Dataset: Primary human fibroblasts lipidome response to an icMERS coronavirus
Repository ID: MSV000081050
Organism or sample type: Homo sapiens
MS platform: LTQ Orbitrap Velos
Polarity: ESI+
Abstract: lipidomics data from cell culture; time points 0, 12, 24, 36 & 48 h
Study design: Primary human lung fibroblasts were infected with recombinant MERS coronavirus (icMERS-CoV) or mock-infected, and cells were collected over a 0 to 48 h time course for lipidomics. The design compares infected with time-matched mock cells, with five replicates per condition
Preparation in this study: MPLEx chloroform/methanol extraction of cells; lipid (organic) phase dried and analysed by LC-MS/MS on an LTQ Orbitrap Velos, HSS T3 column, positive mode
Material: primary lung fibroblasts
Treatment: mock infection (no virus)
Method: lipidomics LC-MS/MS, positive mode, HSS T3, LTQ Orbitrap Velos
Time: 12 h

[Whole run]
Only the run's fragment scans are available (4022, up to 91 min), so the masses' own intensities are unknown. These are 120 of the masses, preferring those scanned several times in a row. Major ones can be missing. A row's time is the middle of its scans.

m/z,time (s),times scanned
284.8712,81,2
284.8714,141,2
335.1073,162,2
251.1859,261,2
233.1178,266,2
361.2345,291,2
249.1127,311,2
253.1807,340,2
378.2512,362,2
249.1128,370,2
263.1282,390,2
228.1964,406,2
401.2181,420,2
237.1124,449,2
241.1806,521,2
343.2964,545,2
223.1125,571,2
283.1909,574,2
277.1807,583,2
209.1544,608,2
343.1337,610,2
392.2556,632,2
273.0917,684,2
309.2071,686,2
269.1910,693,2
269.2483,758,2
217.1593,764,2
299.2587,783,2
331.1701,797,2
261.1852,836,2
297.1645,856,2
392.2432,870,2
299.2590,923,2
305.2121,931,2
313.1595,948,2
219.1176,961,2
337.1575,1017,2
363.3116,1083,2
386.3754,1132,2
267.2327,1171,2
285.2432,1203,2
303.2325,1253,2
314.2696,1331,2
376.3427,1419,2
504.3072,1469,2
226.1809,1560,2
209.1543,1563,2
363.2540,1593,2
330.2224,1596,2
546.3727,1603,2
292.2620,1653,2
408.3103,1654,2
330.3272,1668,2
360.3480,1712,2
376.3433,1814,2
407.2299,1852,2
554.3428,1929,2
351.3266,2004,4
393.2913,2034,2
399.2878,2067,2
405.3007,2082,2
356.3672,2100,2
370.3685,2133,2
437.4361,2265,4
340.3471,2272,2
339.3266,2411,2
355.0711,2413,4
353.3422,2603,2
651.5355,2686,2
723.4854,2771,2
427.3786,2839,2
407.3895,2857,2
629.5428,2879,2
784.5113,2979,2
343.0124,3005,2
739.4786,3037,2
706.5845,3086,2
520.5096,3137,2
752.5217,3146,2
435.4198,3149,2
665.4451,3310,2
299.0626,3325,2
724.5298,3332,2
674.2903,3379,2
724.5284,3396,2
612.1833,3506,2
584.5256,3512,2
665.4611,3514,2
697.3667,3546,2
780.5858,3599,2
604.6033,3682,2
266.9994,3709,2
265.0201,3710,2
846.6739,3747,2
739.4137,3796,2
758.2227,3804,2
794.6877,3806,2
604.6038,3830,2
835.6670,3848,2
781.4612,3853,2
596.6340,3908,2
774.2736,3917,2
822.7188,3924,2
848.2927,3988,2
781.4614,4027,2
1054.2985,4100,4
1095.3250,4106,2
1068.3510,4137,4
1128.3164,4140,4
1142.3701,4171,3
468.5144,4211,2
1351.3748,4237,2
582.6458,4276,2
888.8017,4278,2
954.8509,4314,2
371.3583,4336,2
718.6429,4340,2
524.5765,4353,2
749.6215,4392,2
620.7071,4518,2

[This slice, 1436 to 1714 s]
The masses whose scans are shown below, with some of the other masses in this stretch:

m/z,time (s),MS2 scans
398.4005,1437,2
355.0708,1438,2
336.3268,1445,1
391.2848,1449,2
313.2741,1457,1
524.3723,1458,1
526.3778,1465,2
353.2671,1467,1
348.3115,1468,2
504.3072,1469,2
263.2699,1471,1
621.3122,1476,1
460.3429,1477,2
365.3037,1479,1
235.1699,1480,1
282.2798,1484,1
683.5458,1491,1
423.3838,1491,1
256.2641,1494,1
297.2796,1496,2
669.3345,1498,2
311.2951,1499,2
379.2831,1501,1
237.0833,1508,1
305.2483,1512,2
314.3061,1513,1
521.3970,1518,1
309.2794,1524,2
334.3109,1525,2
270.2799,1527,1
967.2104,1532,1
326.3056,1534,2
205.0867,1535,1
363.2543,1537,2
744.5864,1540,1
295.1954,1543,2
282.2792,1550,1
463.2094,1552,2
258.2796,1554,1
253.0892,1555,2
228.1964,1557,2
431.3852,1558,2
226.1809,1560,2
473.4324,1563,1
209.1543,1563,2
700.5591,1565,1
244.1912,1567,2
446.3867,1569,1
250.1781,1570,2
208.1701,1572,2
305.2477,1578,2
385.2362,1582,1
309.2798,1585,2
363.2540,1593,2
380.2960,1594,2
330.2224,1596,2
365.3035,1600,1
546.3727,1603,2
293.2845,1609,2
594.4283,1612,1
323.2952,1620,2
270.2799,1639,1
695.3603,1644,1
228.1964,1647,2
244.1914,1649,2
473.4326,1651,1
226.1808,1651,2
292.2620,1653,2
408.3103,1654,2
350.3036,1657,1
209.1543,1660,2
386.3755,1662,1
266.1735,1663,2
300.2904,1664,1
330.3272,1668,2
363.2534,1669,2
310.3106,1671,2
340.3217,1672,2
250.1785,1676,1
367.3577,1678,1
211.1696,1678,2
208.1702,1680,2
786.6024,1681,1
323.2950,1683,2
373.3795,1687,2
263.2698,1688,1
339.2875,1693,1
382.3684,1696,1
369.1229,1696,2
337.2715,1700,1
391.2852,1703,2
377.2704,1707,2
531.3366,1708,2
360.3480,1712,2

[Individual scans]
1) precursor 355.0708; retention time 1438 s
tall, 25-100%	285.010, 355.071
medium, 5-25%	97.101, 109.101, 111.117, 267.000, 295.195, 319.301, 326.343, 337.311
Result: Likely siloxane background ion. Estimated probability 0.95.

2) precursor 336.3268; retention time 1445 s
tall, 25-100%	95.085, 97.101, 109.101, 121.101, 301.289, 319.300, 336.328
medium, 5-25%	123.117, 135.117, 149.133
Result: Tentatively the lipid FA 22:2 amide (C22H41NO, [M+H]+). Estimated probability 0.78.
Peak assignments:
  95.085 C7H11+
  97.101 C7H13+
  109.101 C8H13+
  121.101 C9H13+
  123.117 C9H15+
  135.117 C10H15+
  149.133 C11H17+
  301.289 C22H37+
  319.300 C22H39O+
  336.328 C22H42NO+ precursor

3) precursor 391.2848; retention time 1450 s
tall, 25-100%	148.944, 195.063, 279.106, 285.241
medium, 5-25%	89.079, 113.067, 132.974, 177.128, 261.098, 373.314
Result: Best ion formula, uncertain: C24H39O4+. Some main peaks are unassigned, so the spectrum may be mixed.

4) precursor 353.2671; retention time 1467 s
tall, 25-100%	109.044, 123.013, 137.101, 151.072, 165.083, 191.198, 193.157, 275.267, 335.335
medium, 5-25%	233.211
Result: Unknown.

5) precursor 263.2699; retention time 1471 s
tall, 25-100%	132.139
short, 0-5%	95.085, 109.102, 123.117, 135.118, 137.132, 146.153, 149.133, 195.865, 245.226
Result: Best ion formula, uncertain: C14H35N2O2+. Estimated probability 0.74.
Peak assignments:
  132.139 C7H18NO+

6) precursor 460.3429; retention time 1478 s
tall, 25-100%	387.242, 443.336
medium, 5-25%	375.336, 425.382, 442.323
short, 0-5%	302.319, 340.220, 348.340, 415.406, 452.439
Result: Best ion formula, uncertain: C28H46NO4+. This scan alone may not settle the call.

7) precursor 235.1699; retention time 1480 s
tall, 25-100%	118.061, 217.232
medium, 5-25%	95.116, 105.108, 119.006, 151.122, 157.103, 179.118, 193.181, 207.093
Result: Best ion formula, uncertain: C15H23O2+. This scan alone may not settle the call. Some main peaks are unassigned, so the spectrum may be mixed.

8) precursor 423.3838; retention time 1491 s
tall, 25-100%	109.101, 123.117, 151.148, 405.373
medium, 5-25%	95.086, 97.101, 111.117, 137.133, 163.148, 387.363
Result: Composition C27H51O3+; not identified further. Estimated probability 0.93.
Peak assignments:
  95.086 C7H11+
  97.101 C7H13+
  109.101 C8H13+
  111.117 C8H15+
  123.117 C9H15+
  137.133 C10H17+
  151.148 C11H19+
  163.148 C12H19+
  387.363 C27H47O+
  405.373 C27H49O2+

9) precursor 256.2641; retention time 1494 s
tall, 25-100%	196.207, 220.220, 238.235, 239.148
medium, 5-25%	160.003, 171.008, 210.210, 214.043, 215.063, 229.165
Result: Best ion formula, uncertain: C16H34NO+. Some main peaks are unassigned, so the spectrum may be mixed.

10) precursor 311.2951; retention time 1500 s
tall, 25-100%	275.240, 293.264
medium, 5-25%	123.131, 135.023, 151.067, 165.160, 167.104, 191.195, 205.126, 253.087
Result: Best ion formula, uncertain: C20H39O2+. Some main peaks are unassigned, so the spectrum may be mixed.

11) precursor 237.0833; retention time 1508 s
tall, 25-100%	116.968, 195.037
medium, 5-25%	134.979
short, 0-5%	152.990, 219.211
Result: Likely inorganic or metal-containing ion. Estimated probability 0.93.

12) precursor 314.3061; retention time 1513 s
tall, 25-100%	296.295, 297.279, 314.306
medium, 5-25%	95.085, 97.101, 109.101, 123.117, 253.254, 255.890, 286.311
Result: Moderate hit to Heptadecanoyl Ethanolamide, CCCCCCCCCCCCCCCCC(=O)NCCO; C19H39NO2 as [M+H]+. The formula is firmer than the structure. Chain, branch and double-bond positions are not determined. (Organonitrogen compounds).
Peak assignments:
  95.085 C7H11+
  97.101 C7H13+
  109.101 C8H13+
  123.117 C9H15+
  253.254 C17H33O+
  296.295 C19H38NO+
  297.279 C19H37O2+
  314.306 C19H40NO2+ precursor

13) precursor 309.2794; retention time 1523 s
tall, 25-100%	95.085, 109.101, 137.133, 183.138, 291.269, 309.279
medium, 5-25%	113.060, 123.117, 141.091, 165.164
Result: Composition C20H37O2+; not identified further. Estimated probability 1.00.
Peak assignments:
  95.085 C7H11+
  109.101 C8H13+
  113.060 C6H9O2+
  123.117 C9H15+
  137.133 C10H17+
  141.091 C8H13O2+
  165.164 C12H21+
  183.138 C11H19O2+
  291.269 C20H35O+
  309.279 C20H37O2+ precursor

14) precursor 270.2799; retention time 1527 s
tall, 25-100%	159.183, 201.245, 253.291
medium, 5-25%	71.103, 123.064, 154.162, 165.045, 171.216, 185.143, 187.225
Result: Best ion formula, uncertain: C17H36NO+. Some main peaks are unassigned, so the spectrum may be mixed.

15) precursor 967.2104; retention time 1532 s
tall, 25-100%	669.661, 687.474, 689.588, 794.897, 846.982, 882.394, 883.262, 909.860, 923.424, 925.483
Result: Best ion formula, uncertain: C30H50N8O20P3S+. Another ion of the same compound would help confirm this. Some main peaks are unassigned, so the spectrum may be mixed.

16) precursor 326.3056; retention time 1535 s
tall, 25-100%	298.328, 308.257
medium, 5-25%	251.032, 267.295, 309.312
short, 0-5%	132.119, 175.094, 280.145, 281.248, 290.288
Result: Best ion formula, uncertain: C20H40NO2+. Some main peaks are unassigned, so the spectrum may be mixed.

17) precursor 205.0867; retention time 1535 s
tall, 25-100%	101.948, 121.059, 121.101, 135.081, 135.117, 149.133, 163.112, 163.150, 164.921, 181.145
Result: Best ion formula, uncertain: C12H13O3+. This spectrum alone may not be enough to confirm it.

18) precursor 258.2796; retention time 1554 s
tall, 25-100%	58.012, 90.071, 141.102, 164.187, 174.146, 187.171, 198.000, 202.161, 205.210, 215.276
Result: Best ion formula, uncertain: C16H36NO+. Some main peaks are unassigned, so the spectrum may be mixed.

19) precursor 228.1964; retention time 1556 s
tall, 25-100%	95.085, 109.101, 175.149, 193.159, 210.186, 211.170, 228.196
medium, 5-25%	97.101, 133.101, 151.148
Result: Composition C13H26NO2+; not identified further. Estimated probability 1.00. Likely class: Fatty Acyls.
Peak assignments:
  95.085 C7H11+
  97.101 C7H13+
  109.101 C8H13+
  133.101 C10H13+
  151.148 C11H19+
  175.149 C13H19+
  193.159 C13H21O+
  210.186 C13H24NO+
  211.170 C13H23O2+
  228.196 C13H26NO2+ precursor

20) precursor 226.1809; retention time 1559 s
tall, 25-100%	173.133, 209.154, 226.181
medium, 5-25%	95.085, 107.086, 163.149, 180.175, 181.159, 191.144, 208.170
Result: Composition C13H24NO2+; not identified further. Estimated probability 1.00.
Peak assignments:
  95.085 C7H11+
  107.086 C8H11+
  163.149 C12H19+
  173.133 C13H17+
  180.175 C12H22N+
  181.159 C12H21O+
  191.144 C13H19O+
  208.170 C13H22NO+
  209.154 C13H21O2+
  226.181 C13H24NO2+ precursor

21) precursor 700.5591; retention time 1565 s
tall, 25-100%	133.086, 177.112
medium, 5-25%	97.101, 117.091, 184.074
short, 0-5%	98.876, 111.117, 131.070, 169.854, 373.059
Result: Tentatively CCCCCCCCCCCCCCCCOCCOCCOCCOCCOCCOCCOCCOCCOCCOCCO or a related isomer (C36H74O11, [M+NH4]+). Estimated probability 0.52. Likely class: Organooxygen compounds.
Peak assignments:
  97.101 C7H13+
  111.117 C8H15+
  117.091 C6H13O2+
  133.086 C6H13O3+
  177.112 C8H17O4+
Candidates for C36H74O11 [M+NH4]+, with the chance of each:
  0.35 CCCCCCCCCCCCCCCCOCCOCCOCCOCCOCCOCCOCCOCCOCCOCCO
  0.65 none of these

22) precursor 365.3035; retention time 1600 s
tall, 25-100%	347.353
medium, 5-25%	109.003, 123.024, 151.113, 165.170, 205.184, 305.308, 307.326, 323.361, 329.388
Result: By mass alone: 151.113 C10H15O+.

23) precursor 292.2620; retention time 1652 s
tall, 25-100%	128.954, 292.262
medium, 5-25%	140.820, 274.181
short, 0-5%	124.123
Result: Best ion formula, uncertain: C17H35NNaO+. Another ion of the same compound would help confirm this.

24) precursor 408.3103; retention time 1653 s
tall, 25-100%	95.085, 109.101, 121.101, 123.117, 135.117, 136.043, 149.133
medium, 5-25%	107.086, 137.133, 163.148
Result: By mass alone: 163.148 C12H19+, 149.133 C11H17+, 137.133 C10H17+, 135.117 C10H15+, 123.117 C9H15+, 121.101 C9H13+, 109.101 C8H13+, 107.086 C8H11+, 95.085 C7H11+.

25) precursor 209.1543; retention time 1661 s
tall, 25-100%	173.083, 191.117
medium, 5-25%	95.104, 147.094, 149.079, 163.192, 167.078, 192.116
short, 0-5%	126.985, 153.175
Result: Composition C13H21O2+; not identified further. This scan alone may not settle the call. Some main peaks are unassigned, so the spectrum may be mixed.

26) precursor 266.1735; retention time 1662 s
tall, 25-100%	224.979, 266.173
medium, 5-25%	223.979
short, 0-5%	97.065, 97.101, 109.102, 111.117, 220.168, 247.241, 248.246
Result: Composition C13H25NNaO3+; not identified further. Another ion of the same compound would help confirm this.

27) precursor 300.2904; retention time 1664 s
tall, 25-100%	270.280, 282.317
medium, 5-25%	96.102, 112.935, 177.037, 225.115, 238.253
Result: Composition C18H38NO2+; not identified further. Estimated probability 1.00.
Peak assignments:
  238.253 C16H32N+
  270.280 C17H36NO+

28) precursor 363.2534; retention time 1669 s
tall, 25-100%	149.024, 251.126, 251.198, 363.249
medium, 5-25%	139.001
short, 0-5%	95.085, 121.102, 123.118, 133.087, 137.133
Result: Best ion formula, uncertain: C22H35O4+. This scan alone may not settle the call.

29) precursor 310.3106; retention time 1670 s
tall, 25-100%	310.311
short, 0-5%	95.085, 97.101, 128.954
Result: Best ion formula, uncertain: C20H40NO+. Estimated probability 0.89.
Peak assignments:
  95.085 C7H11+
  97.101 C7H13+
  310.311 C20H40NO+ precursor

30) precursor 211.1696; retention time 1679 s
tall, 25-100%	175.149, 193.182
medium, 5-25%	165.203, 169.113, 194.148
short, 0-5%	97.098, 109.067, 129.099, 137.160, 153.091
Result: Composition C13H23O2+; not identified further. This scan alone may not settle the call. Some main peaks are unassigned, so the spectrum may be mixed.

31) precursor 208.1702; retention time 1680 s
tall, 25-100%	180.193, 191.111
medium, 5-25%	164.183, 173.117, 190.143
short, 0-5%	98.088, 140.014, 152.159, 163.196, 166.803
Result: Composition C13H22NO+; not identified further. This scan alone may not settle the call. Some main peaks are unassigned, so the spectrum may be mixed.

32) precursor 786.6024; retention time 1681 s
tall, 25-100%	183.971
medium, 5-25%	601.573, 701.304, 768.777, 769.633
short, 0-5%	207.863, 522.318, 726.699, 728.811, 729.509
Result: Best ion formula, uncertain: C44H85NO8P+. Some main peaks are unassigned, so the spectrum may be mixed.

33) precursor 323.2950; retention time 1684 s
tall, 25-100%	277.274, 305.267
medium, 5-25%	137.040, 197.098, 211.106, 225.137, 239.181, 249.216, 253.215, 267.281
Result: Composition C21H39O2+; not identified further. This scan alone may not settle the call. Some main peaks are unassigned, so the spectrum may be mixed.

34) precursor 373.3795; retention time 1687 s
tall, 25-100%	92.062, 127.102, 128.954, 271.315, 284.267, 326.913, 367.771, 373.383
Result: Best ion formula, uncertain: C22H49N2O2+. Another ion of the same compound would help confirm this.

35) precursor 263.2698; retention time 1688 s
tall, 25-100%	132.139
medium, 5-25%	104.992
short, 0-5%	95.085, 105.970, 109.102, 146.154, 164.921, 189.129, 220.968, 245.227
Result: Best ion formula, uncertain: C14H35N2O2+. Estimated probability 0.74.
Peak assignments:
  132.139 C7H18NO+

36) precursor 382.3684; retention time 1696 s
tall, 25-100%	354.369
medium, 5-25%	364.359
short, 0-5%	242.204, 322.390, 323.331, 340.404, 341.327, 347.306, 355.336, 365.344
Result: Composition C24H48NO2+; not identified further. This scan alone may not settle the call.

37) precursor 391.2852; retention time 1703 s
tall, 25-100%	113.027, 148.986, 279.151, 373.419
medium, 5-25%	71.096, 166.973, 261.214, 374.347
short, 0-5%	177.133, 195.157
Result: Best ion formula, uncertain: C24H39O4+. This scan alone may not settle the call. Some main peaks are unassigned, so the spectrum may be mixed.

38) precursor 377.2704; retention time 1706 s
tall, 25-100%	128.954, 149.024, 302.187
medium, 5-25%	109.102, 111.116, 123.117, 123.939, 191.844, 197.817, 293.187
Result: By mass alone: 123.117 C9H15+, 111.116 C8H15+, 109.102 C8H13+.

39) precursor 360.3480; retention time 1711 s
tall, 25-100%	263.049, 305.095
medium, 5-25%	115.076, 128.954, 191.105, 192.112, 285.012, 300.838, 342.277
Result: Best ion formula, uncertain: C21H46NO3+. This scan alone may not settle the call.

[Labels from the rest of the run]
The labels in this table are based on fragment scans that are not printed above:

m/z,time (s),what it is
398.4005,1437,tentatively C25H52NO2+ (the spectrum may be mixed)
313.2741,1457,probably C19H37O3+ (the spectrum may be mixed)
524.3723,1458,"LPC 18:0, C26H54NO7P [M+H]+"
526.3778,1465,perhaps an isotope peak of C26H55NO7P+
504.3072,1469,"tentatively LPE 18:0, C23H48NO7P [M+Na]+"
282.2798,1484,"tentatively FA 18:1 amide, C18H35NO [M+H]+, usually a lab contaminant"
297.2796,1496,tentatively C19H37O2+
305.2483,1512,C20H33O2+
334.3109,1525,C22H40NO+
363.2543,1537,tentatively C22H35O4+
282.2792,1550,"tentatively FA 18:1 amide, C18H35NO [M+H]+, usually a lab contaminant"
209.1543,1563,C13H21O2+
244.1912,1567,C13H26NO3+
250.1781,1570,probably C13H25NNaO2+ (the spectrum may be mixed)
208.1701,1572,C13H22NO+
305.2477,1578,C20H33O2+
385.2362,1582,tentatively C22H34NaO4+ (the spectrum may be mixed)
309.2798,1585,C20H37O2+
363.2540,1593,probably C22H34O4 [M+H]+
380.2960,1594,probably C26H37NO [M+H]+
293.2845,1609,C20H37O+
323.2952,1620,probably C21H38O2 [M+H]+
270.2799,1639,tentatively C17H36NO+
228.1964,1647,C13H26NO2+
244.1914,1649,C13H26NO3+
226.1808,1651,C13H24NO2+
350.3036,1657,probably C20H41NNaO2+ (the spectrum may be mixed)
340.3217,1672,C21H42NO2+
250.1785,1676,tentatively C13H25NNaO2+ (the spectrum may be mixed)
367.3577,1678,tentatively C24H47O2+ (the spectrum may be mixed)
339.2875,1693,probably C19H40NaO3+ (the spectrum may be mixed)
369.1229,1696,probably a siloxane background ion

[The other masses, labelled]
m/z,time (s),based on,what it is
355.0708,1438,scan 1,probably a siloxane background ion
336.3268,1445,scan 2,"tentatively FA 22:2 amide, C22H41NO [M+H]+, usually a lab contaminant"
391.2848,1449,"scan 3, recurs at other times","tentatively C24H39O4+ (the spectrum may be mixed) (perhaps background, or a peak's tail)"
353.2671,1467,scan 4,unassigned
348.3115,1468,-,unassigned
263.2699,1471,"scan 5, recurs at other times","tentatively C14H35N2O2+ (perhaps background, or a peak's tail)"
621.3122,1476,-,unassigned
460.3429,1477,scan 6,tentatively C28H46NO4+
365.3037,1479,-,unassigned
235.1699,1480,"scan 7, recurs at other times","tentatively C15H23O2+ (the spectrum may be mixed) (perhaps background, or a peak's tail)"
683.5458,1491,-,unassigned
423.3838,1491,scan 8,C27H51O3+
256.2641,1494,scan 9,tentatively C16H34NO+ (the spectrum may be mixed)
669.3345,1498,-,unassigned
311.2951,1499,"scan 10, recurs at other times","tentatively C20H39O2+ (the spectrum may be mixed) (perhaps background, or a peak's tail)"
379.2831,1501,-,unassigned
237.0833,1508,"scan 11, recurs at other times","probably an inorganic or metal-containing ion (perhaps background, or a peak's tail)"
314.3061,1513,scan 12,"tentatively Heptadecanoyl Ethanolamide or an isomer, C19H39NO2 [M+H]+"
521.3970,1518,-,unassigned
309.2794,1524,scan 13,C20H37O2+
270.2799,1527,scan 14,tentatively C17H36NO+ (the spectrum may be mixed)
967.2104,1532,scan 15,tentatively C30H50N8O20P3S+ (the spectrum may be mixed)
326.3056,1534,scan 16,tentatively C20H40NO2+ (the spectrum may be mixed)
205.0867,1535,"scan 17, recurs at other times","tentatively C12H13O3+ (perhaps background, or a peak's tail)"
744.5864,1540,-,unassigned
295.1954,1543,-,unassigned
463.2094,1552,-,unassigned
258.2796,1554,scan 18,tentatively C16H36NO+ (the spectrum may be mixed)
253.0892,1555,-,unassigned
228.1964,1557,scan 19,C13H26NO2+
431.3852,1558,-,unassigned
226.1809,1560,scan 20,C13H24NO2+
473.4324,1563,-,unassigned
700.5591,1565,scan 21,"tentatively CCCCCCCCCCCCCCCCOCCOCCOCCOCCOCCOCCOCCOCCOCCOCCO or an isomer, C36H74O11 [M+NH4]+, usually a lab contaminant"
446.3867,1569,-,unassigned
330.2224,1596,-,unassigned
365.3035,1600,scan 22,unassigned
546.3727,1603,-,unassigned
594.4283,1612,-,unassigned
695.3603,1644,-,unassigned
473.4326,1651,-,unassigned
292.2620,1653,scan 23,tentatively C17H35NNaO+
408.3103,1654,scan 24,unassigned
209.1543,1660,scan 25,probably C13H21O2+ (the spectrum may be mixed)
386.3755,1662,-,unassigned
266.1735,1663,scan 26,probably C13H25NNaO3+
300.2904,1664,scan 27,C18H38NO2+
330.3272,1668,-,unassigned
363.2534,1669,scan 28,tentatively C22H35O4+
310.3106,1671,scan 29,tentatively C20H40NO+
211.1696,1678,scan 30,probably C13H23O2+ (the spectrum may be mixed)
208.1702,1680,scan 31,probably C13H22NO+ (the spectrum may be mixed)
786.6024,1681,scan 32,tentatively C44H85NO8P+ (the spectrum may be mixed)
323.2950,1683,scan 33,probably C21H39O2+ (the spectrum may be mixed)
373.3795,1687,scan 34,tentatively C22H49N2O2+
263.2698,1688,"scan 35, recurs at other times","tentatively C14H35N2O2+ (perhaps background, or a peak's tail)"
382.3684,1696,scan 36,probably C24H48NO2+
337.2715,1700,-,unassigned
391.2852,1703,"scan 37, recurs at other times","tentatively C24H39O4+ (the spectrum may be mixed) (perhaps background, or a peak's tail)"
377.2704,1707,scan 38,unassigned
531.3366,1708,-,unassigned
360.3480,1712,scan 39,tentatively C21H46NO3+